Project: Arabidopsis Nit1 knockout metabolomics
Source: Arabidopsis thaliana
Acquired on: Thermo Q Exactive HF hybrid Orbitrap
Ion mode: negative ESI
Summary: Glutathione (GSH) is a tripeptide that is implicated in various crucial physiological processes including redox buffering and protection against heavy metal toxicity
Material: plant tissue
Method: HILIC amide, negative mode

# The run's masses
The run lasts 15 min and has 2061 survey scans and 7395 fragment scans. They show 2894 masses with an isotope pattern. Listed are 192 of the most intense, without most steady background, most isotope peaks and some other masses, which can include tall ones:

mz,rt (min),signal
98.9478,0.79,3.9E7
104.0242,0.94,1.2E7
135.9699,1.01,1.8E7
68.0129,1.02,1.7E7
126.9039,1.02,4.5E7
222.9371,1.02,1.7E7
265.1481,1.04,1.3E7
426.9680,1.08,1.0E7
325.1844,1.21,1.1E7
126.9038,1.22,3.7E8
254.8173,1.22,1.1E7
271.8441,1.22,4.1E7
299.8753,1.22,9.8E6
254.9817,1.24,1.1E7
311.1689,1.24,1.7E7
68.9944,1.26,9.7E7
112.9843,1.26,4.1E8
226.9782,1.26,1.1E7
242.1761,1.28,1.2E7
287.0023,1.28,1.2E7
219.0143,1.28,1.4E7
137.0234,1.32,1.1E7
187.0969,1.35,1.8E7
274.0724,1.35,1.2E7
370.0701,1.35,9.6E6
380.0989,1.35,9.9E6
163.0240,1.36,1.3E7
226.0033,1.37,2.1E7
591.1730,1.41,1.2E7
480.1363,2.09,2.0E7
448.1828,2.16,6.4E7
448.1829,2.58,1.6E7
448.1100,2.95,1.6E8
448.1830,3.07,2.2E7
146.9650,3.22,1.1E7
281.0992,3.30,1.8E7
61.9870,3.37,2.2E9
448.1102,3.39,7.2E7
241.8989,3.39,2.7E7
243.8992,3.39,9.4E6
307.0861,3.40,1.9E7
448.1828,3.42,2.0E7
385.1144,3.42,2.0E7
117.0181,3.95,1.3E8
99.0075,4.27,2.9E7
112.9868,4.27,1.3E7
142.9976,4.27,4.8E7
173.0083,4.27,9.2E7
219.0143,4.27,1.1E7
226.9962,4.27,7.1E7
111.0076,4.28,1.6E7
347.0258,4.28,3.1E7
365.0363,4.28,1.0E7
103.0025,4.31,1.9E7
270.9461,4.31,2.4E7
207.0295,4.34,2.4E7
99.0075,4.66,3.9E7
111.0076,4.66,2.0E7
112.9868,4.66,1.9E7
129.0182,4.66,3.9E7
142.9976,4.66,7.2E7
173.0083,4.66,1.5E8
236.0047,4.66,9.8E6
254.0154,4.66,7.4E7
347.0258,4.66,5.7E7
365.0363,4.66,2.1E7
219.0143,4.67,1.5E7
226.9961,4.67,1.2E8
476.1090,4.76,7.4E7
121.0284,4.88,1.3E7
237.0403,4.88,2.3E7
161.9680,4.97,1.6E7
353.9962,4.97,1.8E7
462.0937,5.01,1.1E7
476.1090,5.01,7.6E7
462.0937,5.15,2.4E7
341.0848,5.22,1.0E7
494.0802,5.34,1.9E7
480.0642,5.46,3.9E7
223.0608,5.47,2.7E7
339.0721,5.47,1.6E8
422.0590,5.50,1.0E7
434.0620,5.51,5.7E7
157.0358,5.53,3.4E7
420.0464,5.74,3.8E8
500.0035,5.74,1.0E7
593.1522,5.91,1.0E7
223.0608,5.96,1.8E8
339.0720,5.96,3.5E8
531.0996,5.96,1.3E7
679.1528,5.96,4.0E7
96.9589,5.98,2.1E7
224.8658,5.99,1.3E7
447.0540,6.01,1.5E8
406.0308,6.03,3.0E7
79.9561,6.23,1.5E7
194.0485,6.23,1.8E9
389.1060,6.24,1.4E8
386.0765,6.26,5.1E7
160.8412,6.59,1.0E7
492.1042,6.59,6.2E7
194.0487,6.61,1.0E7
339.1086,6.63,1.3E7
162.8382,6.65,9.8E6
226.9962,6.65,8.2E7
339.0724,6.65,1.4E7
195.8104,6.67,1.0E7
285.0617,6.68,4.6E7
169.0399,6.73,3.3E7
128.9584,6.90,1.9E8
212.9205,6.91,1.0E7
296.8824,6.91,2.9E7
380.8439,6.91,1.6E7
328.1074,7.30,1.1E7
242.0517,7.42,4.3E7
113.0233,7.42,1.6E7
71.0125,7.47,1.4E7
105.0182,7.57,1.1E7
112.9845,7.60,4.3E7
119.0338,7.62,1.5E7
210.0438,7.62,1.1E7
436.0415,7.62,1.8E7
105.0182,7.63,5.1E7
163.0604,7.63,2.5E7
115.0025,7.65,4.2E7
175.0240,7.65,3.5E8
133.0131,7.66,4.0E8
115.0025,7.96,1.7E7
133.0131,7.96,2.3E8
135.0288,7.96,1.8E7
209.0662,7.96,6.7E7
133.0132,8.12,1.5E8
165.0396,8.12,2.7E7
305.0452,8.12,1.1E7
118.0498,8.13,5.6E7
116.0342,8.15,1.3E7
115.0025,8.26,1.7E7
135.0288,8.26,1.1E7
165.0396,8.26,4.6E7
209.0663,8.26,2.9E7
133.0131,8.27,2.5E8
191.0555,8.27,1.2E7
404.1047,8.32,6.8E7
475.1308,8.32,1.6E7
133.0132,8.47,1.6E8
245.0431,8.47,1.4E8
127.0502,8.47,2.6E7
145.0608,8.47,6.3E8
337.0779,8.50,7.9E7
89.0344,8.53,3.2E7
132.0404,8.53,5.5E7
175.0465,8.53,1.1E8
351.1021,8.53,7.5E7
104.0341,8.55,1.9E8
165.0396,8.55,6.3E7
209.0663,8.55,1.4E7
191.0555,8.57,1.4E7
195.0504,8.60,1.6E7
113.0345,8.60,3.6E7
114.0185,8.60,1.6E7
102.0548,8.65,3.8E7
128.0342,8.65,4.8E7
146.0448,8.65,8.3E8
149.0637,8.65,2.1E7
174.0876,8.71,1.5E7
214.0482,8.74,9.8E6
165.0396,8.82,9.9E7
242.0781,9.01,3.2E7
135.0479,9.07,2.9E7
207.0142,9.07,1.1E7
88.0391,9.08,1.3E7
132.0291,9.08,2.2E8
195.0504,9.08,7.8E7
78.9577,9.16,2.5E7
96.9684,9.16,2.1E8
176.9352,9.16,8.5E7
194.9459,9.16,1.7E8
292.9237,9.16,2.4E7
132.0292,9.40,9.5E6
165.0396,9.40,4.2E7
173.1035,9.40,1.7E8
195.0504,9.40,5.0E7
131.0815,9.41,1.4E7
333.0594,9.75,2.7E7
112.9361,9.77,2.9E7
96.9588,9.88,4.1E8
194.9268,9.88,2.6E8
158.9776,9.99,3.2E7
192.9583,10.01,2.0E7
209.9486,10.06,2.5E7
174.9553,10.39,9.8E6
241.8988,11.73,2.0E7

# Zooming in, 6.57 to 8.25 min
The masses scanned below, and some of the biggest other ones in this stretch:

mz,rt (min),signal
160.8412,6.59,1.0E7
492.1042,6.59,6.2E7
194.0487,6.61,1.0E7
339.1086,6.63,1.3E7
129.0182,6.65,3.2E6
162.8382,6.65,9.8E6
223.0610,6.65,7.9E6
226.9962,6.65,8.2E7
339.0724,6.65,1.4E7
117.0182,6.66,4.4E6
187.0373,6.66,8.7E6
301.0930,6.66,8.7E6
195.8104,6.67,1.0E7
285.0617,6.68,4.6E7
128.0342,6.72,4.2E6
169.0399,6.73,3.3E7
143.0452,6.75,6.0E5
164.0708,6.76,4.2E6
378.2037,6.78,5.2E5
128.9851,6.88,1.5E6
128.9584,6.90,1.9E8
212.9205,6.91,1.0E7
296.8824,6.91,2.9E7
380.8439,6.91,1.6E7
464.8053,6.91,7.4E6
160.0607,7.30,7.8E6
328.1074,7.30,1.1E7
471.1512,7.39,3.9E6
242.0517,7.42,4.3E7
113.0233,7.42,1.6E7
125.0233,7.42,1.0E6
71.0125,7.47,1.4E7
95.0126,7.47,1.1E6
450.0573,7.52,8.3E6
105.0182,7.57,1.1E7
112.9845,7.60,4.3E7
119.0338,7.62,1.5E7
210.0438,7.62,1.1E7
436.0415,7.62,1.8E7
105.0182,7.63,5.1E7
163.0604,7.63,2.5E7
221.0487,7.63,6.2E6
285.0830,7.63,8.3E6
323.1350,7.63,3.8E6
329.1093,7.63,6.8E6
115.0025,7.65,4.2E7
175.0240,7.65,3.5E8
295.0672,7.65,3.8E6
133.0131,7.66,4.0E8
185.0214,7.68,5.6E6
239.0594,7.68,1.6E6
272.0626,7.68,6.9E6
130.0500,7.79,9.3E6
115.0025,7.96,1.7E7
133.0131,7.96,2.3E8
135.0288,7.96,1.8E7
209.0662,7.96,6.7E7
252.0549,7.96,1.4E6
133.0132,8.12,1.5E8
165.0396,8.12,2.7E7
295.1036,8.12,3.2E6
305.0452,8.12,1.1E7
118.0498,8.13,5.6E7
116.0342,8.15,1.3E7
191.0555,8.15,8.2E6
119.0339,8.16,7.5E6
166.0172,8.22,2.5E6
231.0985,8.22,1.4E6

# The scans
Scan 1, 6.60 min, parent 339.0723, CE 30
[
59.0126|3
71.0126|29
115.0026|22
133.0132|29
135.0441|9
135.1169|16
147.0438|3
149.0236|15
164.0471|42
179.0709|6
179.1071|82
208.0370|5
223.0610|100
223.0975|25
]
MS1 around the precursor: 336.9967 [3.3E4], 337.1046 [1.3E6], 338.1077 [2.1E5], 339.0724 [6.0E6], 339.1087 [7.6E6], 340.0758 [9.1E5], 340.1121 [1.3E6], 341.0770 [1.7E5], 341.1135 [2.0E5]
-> C15H16O9, [M-H]-: Sinapoyl malate or an isomer (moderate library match). COc1cc(C=CC(=O)OC(CC(=O)O)C(=O)O)cc(OC)c1O.
Assigned peaks: m/z 71.0126 C3H3O2- | m/z 115.0026 C4H3O4- | m/z 133.0132 C4H5O5- | m/z 147.0438 C9H7O2- | m/z 149.0236 C8H5O3- | m/z 179.0709 C10H11O3- | m/z 223.0610 C11H11O5-

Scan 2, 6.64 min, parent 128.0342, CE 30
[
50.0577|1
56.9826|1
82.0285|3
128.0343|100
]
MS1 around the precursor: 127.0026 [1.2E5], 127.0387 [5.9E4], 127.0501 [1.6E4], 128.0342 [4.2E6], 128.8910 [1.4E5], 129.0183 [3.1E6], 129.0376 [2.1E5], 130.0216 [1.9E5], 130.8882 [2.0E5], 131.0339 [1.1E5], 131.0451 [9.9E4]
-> The ion is C5H6NO3-.
Assigned peaks: m/z 82.0285 C4H4NO- | m/z 128.0343 C5H6NO3- precursor

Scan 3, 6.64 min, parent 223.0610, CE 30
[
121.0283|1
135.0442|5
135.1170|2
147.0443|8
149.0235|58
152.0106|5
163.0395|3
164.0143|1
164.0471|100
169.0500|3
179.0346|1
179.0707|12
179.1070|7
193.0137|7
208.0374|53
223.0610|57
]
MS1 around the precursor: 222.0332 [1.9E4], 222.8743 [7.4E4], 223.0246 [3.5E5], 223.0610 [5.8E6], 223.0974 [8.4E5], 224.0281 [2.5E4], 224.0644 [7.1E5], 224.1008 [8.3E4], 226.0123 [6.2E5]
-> Sinapic acid, C11H12O5, [M-H]-, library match (level 2). SMILES COc1cc(C=CC(=O)O)cc(OC)c1O No standard was run, so an isomer is possible. (Cinnamic acids and derivatives).
Assigned peaks: m/z 135.0442 C8H7O2- | m/z 149.0235 C8H5O3- | m/z 163.0395 C9H7O3- coumarate | m/z 169.0500 C8H9O4- | m/z 179.0707 C10H11O3- | m/z 193.0137 C9H5O5- | m/z 223.0610 C11H11O5- precursor

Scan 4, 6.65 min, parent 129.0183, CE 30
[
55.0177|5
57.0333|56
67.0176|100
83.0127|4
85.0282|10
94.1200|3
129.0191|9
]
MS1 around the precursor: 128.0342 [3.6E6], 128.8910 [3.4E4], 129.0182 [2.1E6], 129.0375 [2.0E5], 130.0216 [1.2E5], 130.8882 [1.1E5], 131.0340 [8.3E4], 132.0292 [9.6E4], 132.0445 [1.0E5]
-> The ion is C5H5O4-.
Assigned peaks: m/z 55.0177 C3H3O- | m/z 57.0333 C3H5O- | m/z 67.0176 C4H3O- | m/z 85.0282 C4H5O2- | m/z 129.0191 C5H5O4- precursor

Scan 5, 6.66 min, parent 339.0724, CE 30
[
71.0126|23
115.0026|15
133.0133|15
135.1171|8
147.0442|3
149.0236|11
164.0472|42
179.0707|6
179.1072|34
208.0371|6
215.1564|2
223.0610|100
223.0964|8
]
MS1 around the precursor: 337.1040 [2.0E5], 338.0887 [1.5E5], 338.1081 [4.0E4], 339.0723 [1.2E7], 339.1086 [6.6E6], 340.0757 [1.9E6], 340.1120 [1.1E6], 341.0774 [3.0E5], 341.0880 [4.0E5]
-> Formula C15H16O9, ion [M-H]-. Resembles Sinapoyl malate (COc1cc(C=CC(=O)OC(CC(=O)O)C(=O)O)cc(OC)c1O) but not peak for peak; possibly an isomer. Compound class: Phenylpropanoids and polyketides > Cinnamic acids and derivatives.
Assigned peaks: m/z 71.0126 C3H3O2- | m/z 115.0026 C4H3O4- | m/z 133.0133 C4H5O5- | m/z 147.0442 C9H7O2- | m/z 149.0236 C8H5O3- | m/z 179.0707 C10H11O3- | m/z 223.0610 C11H11O5-

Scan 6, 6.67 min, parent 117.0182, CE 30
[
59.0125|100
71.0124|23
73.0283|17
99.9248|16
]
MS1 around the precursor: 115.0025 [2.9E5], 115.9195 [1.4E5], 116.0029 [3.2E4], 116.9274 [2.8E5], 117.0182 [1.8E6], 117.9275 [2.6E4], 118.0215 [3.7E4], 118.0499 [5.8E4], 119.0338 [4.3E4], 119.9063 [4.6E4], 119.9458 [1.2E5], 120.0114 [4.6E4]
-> The ion is C4H5O4-.
Assigned peaks: m/z 59.0125 C2H3O2- | m/z 71.0124 C3H3O2- | m/z 73.0283 C3H5O2-

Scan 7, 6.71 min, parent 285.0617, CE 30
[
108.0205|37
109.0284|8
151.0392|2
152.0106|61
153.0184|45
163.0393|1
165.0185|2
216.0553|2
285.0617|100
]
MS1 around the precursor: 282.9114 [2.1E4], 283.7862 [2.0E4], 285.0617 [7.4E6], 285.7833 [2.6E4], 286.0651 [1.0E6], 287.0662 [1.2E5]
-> The ion is C12H13O8-.
Assigned peaks: m/z 109.0284 C6H5O2- | m/z 153.0184 C7H5O4- | m/z 285.0617 C12H13O8- precursor

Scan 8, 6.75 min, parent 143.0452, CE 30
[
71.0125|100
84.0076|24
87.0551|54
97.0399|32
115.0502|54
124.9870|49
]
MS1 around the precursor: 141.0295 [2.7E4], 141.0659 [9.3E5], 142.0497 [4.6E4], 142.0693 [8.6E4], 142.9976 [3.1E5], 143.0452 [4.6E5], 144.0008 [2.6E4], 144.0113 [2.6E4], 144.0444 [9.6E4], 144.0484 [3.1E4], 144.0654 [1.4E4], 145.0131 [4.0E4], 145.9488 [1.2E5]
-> Precursor ion composition C5H7N2O3-; no structure assigned.
Assigned peaks: m/z 71.0125 C3H3O2- | m/z 84.0076 C3H2NO2- | m/z 87.0551 C3H7N2O- | m/z 97.0399 C4H5N2O- | m/z 115.0502 C4H7N2O2-

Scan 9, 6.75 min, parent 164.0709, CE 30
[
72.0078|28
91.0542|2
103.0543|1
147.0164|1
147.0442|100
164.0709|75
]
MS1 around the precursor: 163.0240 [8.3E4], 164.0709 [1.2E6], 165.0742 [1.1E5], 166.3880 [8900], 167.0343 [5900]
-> The ion is C9H10NO2-. Likely class: Carboxylic acids and derivatives.
Assigned peaks: m/z 72.0078 C2H2NO2- | m/z 147.0442 C9H7O2- | m/z 164.0709 C9H10NO2- precursor

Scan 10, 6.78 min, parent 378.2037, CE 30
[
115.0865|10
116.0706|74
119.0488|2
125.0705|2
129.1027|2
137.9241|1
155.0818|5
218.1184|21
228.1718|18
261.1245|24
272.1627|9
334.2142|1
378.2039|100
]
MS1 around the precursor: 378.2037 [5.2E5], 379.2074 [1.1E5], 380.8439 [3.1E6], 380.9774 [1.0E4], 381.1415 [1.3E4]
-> The ion is C19H28N3O5-.
Assigned peaks: m/z 115.0865 C5H11N2O- | m/z 116.0706 C5H10NO2- | m/z 155.0818 C7H11N2O2- | m/z 218.1184 C13H16NO2- | m/z 272.1627 C17H22NO2- | m/z 378.2039 C19H28N3O5- precursor

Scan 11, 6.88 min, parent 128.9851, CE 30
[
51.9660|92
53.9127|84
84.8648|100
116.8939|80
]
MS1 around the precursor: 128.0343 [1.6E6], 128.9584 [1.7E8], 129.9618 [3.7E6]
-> Reads as inorganic or metal-containing ion. The spectrum may be mixed.

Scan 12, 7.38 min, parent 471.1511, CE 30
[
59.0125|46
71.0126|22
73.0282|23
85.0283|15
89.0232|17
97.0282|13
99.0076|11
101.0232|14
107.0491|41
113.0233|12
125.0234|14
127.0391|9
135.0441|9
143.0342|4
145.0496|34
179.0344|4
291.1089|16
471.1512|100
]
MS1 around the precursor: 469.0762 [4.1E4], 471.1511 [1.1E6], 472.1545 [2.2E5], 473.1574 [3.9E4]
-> Ion C21H27O12-, likely [M-H]- of C21H28O12; structure open.
Assigned peaks: m/z 59.0125 C2H3O2- | m/z 71.0126 C3H3O2- | m/z 73.0282 C3H5O2- | m/z 85.0283 C4H5O2- | m/z 89.0232 C3H5O3- | m/z 97.0282 C5H5O2- | m/z 99.0076 C4H3O3- | m/z 101.0232 C4H5O3- | m/z 107.0491 C7H7O- | m/z 113.0233 C5H5O3- | m/z 125.0234 C6H5O3- | m/z 127.0391 C6H7O3- | m/z 135.0441 C8H7O2- | m/z 143.0342 C6H7O4- | m/z 145.0496 C6H9O4- | m/z 179.0344 C9H7O4- | m/z 291.1089 C12H19O8- | m/z 471.1512 C21H27O12- precursor

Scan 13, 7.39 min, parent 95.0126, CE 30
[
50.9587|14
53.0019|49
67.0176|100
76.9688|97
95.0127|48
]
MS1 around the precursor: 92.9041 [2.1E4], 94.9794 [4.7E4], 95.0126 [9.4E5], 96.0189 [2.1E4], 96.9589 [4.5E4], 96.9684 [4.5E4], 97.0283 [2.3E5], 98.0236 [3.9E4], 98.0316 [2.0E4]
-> Ion C5H3O2-, likely [M-H]- of C5H4O2; structure open.
Assigned peaks: m/z 53.0019 C3HO- | m/z 67.0176 C4H3O- | m/z 95.0127 C5H3O2- precursor
Structure candidates for C5H4O2 [M-H]-, most likely first: 5-hydroxypent-2-en-4-ynal, O=CC=CC#CO: 0.12 | Furfural, O=Cc1ccco1: 0.09 | 3-methylidenecyclopropene-1-carboxylic acid, C=C1C=C1C(=O)O: 0.04 | 3-hydroxy-4-methylidenecyclobut-2-en-1-one, C=C1C(=O)C=C1O: 0.04 | none of these: 0.71

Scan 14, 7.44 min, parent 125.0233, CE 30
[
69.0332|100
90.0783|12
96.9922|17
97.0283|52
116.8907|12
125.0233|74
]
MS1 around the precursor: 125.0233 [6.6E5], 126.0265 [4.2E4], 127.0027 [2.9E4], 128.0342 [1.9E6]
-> Ion C6H5O3-, likely [M-H]- of C6H6O3; structure open.
Assigned peaks: m/z 69.0332 C4H5O- | m/z 96.9922 C4HO3- | m/z 97.0283 C5H5O2- | m/z 125.0233 C6H5O3- precursor
Structure candidates for C6H6O3 [M-H]-, most likely first: Hydroxyquinol, Oc1ccc(O)c(O)c1: 0.34 | 6-hydroxy-2-oxohexa-3,5-dienal, O=CC(=O)C=CC=CO: 0.05 | 4,5-dioxohex-2-enal, CC(=O)C(=O)C=CC=O: 0.05 | none of these: 0.56

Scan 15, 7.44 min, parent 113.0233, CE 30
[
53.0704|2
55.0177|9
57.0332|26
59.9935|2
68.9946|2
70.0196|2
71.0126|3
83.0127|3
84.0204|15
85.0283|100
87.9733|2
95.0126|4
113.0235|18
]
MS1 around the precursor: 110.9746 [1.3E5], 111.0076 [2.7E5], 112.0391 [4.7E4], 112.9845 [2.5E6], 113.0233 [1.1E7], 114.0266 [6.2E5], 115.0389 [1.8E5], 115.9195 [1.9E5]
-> The ion is C5H5O3-.
Assigned peaks: m/z 55.0177 C3H3O- | m/z 57.0332 C3H5O- | m/z 85.0283 C4H5O2- | m/z 113.0235 C5H5O3- precursor

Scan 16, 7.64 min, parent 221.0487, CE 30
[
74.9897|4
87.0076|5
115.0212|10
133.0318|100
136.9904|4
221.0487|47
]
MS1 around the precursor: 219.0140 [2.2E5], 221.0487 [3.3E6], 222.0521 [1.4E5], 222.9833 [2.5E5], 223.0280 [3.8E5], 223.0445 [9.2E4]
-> Best ion formula, uncertain: C8H13O5S-.
Assigned peaks: m/z 87.0076 C3H3O3- | m/z 115.0212 C5H7OS- | m/z 133.0318 C5H9O2S- | m/z 221.0487 C8H13O5S- precursor

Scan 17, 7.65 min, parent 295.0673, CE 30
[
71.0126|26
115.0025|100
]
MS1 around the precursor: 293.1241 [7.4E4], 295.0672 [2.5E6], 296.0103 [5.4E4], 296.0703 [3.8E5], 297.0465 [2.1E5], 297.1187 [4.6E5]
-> Ion C10H15O10-, likely [M-H]- of C10H16O10; structure open.
Assigned peaks: m/z 71.0126 C3H3O2- | m/z 115.0025 C4H3O4-
Structure candidates for C10H16O10 [M-H]-, most likely first: O=C(O)C=CC(=O)OC(O)C(O)C(O)C(O)C(O)CO: 0.14 | Malic acid-1-O-glucopyranoside, O=C(O)CC(OC1OC(CO)C(O)C(O)C1O)C(=O)O: 0.07 | O=CC(OC(=O)C(O)CC(=O)O)C(O)C(O)C(O)CO: 0.03 | none of these: 0.76

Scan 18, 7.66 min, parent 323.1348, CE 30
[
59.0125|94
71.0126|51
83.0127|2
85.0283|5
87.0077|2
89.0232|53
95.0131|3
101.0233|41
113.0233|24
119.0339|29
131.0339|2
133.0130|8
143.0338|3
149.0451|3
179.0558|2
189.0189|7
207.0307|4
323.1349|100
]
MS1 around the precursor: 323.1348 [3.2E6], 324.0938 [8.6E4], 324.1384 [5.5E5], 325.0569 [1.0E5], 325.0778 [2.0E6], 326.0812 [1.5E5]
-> Ion C13H23O9-, likely [M-H]- of C13H24O9; structure open.
Assigned peaks: m/z 59.0125 C2H3O2- | m/z 71.0126 C3H3O2- | m/z 85.0283 C4H5O2- | m/z 89.0232 C3H5O3- | m/z 101.0233 C4H5O3- | m/z 113.0233 C5H5O3- | m/z 119.0339 C4H7O4- | m/z 133.0130 C4H5O5- | m/z 323.1349 C13H23O9- precursor

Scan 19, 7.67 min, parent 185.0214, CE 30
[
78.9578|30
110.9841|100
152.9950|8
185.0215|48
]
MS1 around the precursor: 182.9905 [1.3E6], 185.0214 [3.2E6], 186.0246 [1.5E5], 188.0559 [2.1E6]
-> The ion is C4H10O6P-.
Assigned peaks: m/z 78.9578 O3P- | m/z 110.9841 CH4O4P- | m/z 152.9950 C3H6O5P- | m/z 185.0215 C4H10O6P- precursor

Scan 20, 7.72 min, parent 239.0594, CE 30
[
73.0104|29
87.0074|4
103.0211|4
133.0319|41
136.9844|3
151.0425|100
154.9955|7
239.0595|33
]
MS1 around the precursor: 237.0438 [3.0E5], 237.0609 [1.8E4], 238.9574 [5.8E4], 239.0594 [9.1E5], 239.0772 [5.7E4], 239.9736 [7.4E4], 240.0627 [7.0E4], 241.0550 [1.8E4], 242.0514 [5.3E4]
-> Best ion formula, uncertain: C8H15O6S-.
Assigned peaks: m/z 73.0104 C3H5S- | m/z 103.0211 C4H7OS- | m/z 133.0319 C5H9O2S- | m/z 151.0425 C5H11O3S- | m/z 239.0595 C8H15O6S- precursor

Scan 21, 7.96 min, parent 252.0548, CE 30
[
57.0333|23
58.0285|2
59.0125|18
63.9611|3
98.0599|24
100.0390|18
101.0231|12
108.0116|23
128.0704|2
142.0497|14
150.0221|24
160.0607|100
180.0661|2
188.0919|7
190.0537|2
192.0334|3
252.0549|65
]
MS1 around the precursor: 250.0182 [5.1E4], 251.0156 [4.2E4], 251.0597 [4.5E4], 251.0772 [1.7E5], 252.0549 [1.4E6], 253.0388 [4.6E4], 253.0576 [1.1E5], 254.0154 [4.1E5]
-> Ion C8H14NO6S-, likely [M-H]- of C8H15NO6S; structure open.
Assigned peaks: m/z 57.0333 C3H5O- | m/z 59.0125 C2H3O2- | m/z 98.0599 C5H8NO- | m/z 100.0390 C4H6NO2- | m/z 101.0231 C4H5O3- | m/z 108.0116 C2H6NO2S- | m/z 142.0497 C6H8NO3- | m/z 150.0221 C4H8NO3S- | m/z 160.0607 C6H10NO4- | m/z 188.0919 C8H14NO4- | m/z 252.0549 C8H14NO6S- precursor
Structure candidates for C8H15NO6S [M-H]-, most likely first: CC(O)(CC(=O)O)CC(=O)NCCS(=O)O (in silico): 0.22 | none of these: 0.78

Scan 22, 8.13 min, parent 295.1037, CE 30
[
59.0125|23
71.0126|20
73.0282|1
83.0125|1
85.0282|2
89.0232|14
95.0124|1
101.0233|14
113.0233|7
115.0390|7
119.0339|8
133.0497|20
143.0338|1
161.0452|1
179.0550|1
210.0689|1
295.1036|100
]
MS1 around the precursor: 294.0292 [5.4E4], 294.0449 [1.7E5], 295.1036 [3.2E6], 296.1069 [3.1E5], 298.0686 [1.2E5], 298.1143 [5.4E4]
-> Ion C11H19O9-, likely [M-H]- of C11H20O9; structure open.
Assigned peaks: m/z 59.0125 C2H3O2- | m/z 71.0126 C3H3O2- | m/z 73.0282 C3H5O2- | m/z 83.0125 C4H3O2- | m/z 85.0282 C4H5O2- | m/z 89.0232 C3H5O3- | m/z 101.0233 C4H5O3- | m/z 113.0233 C5H5O3- | m/z 115.0390 C5H7O3- | m/z 119.0339 C4H7O4- | m/z 133.0497 C5H9O4- | m/z 161.0452 C6H9O5- | m/z 295.1036 C11H19O9- precursor

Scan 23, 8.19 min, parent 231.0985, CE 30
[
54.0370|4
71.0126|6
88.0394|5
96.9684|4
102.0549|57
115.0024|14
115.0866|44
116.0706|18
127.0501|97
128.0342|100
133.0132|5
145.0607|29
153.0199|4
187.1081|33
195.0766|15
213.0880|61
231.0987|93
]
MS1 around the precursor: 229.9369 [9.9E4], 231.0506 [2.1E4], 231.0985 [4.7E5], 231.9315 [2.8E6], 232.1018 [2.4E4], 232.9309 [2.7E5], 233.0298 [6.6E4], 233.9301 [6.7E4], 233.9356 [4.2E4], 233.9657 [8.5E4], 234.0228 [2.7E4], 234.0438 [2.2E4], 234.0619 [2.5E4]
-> Ion C9H15N2O5-, likely [M-H]- of C9H16N2O5; structure open. Likely class: Carboxylic acids and derivatives.
Assigned peaks: m/z 71.0126 C3H3O2- | m/z 88.0394 C3H6NO2- | m/z 102.0549 C4H8NO2- | m/z 115.0024 C4H3O4- | m/z 115.0866 C5H11N2O- | m/z 116.0706 C5H10NO2- | m/z 127.0501 C5H7N2O2- | m/z 128.0342 C5H6NO3- | m/z 133.0132 C4H5O5- | m/z 145.0607 C5H9N2O3- | m/z 187.1081 C8H15N2O3- | m/z 195.0766 C9H11N2O3- | m/z 213.0880 C9H13N2O4- | m/z 231.0987 C9H15N2O5- precursor
Structure candidates for C9H16N2O5 [M-H]-, most likely first: gamma-Glutamyl-GABA, NC(CCC(=O)NCCCC(=O)O)C(=O)O: 0.15 | gamma-Glutamyl-2-aminobutyric acid, CCC(NC(=O)CCC(N)C(=O)O)C(=O)O: 0.11 | 2-amino-5-(2-carboxypropan-2-ylamino)-5-oxopentanoic acid, CC(C)(NC(=O)CCC(N)C(=O)O)C(=O)O: 0.04 | none of these: 0.70

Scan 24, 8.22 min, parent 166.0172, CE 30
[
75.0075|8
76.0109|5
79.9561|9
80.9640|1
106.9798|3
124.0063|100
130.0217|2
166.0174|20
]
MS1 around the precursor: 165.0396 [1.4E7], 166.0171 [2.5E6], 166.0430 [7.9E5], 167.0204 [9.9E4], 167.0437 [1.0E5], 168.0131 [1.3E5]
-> The ion is C4H8NO4S-. Likely class: Organic sulfonic acids and derivatives.
Assigned peaks: m/z 75.0075 C2H3O3- | m/z 124.0063 C2H6NO3S- | m/z 166.0174 C4H8NO4S- precursor

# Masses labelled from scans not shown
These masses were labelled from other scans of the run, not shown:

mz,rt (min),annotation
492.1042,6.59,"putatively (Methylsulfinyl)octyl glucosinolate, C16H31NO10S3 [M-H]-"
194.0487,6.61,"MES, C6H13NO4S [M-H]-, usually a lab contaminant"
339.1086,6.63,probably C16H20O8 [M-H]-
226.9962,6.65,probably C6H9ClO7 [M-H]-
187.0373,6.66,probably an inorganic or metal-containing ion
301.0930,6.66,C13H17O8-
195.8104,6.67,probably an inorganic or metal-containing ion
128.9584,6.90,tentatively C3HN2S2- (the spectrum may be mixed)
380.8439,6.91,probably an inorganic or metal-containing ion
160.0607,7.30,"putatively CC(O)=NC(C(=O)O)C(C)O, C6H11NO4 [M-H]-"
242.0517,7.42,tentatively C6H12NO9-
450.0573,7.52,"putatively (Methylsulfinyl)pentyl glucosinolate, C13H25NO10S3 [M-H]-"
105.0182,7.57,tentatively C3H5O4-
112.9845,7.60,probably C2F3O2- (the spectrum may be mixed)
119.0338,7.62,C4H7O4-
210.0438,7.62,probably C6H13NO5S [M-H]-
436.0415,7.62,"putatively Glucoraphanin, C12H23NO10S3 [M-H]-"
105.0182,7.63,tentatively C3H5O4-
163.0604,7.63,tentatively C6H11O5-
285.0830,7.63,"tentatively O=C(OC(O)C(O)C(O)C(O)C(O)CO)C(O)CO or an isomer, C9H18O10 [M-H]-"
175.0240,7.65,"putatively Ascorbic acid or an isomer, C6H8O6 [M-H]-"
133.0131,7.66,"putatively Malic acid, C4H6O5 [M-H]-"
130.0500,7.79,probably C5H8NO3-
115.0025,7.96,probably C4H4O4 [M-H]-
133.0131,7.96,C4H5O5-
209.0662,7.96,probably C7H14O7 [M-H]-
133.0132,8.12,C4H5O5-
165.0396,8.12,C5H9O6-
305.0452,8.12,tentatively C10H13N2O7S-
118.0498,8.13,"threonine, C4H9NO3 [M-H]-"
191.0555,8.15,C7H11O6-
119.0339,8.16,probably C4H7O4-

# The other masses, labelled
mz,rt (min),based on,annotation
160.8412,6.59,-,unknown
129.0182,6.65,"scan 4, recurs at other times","C5H5O4- (perhaps background, or a peak's tail)"
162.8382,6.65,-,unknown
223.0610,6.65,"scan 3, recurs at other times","putatively Sinapic acid, C11H12O5 [M-H]- (perhaps background, or a peak's tail)"
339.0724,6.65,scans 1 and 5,"tentatively Sinapoyl malate or an isomer, C15H16O9 [M-H]-"
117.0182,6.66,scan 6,C4H5O4-
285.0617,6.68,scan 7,C12H13O8-
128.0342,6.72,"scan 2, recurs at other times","C5H6NO3- (perhaps background, or a peak's tail)"
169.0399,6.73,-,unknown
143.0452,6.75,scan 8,C5H7N2O3-
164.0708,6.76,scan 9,C9H10NO2-
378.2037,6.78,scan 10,C19H28N3O5-
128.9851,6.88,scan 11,probably an inorganic or metal-containing ion
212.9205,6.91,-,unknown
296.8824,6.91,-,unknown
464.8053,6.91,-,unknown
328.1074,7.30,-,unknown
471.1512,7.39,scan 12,probably C21H28O12 [M-H]-
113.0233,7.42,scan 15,C5H5O3-
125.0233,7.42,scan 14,probably C6H6O3 [M-H]-
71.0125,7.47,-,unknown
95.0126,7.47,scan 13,probably C5H4O2 [M-H]-
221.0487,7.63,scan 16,tentatively C8H13O5S-
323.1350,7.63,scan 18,probably C13H24O9 [M-H]-
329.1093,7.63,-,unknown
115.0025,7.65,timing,probably [M-H-H2O]- of the molecule that gives 133.0131 (putatively Malic acid)
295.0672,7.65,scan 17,probably C10H16O10 [M-H]-
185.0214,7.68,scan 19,C4H10O6P-
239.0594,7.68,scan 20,tentatively C8H15O6S-
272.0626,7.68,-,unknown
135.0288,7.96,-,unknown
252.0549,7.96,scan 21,probably C8H15NO6S [M-H]-
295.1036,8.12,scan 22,probably C11H20O9 [M-H]-
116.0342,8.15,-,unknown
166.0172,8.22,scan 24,C4H8NO4S-
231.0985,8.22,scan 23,probably C9H16N2O5 [M-H]-

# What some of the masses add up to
- At 7.66 min, 2 masses probably come from one molecule, putatively Malic acid (C4H6O5): 133.0131 [M-H]- and 115.0025 [M-H-H2O]-.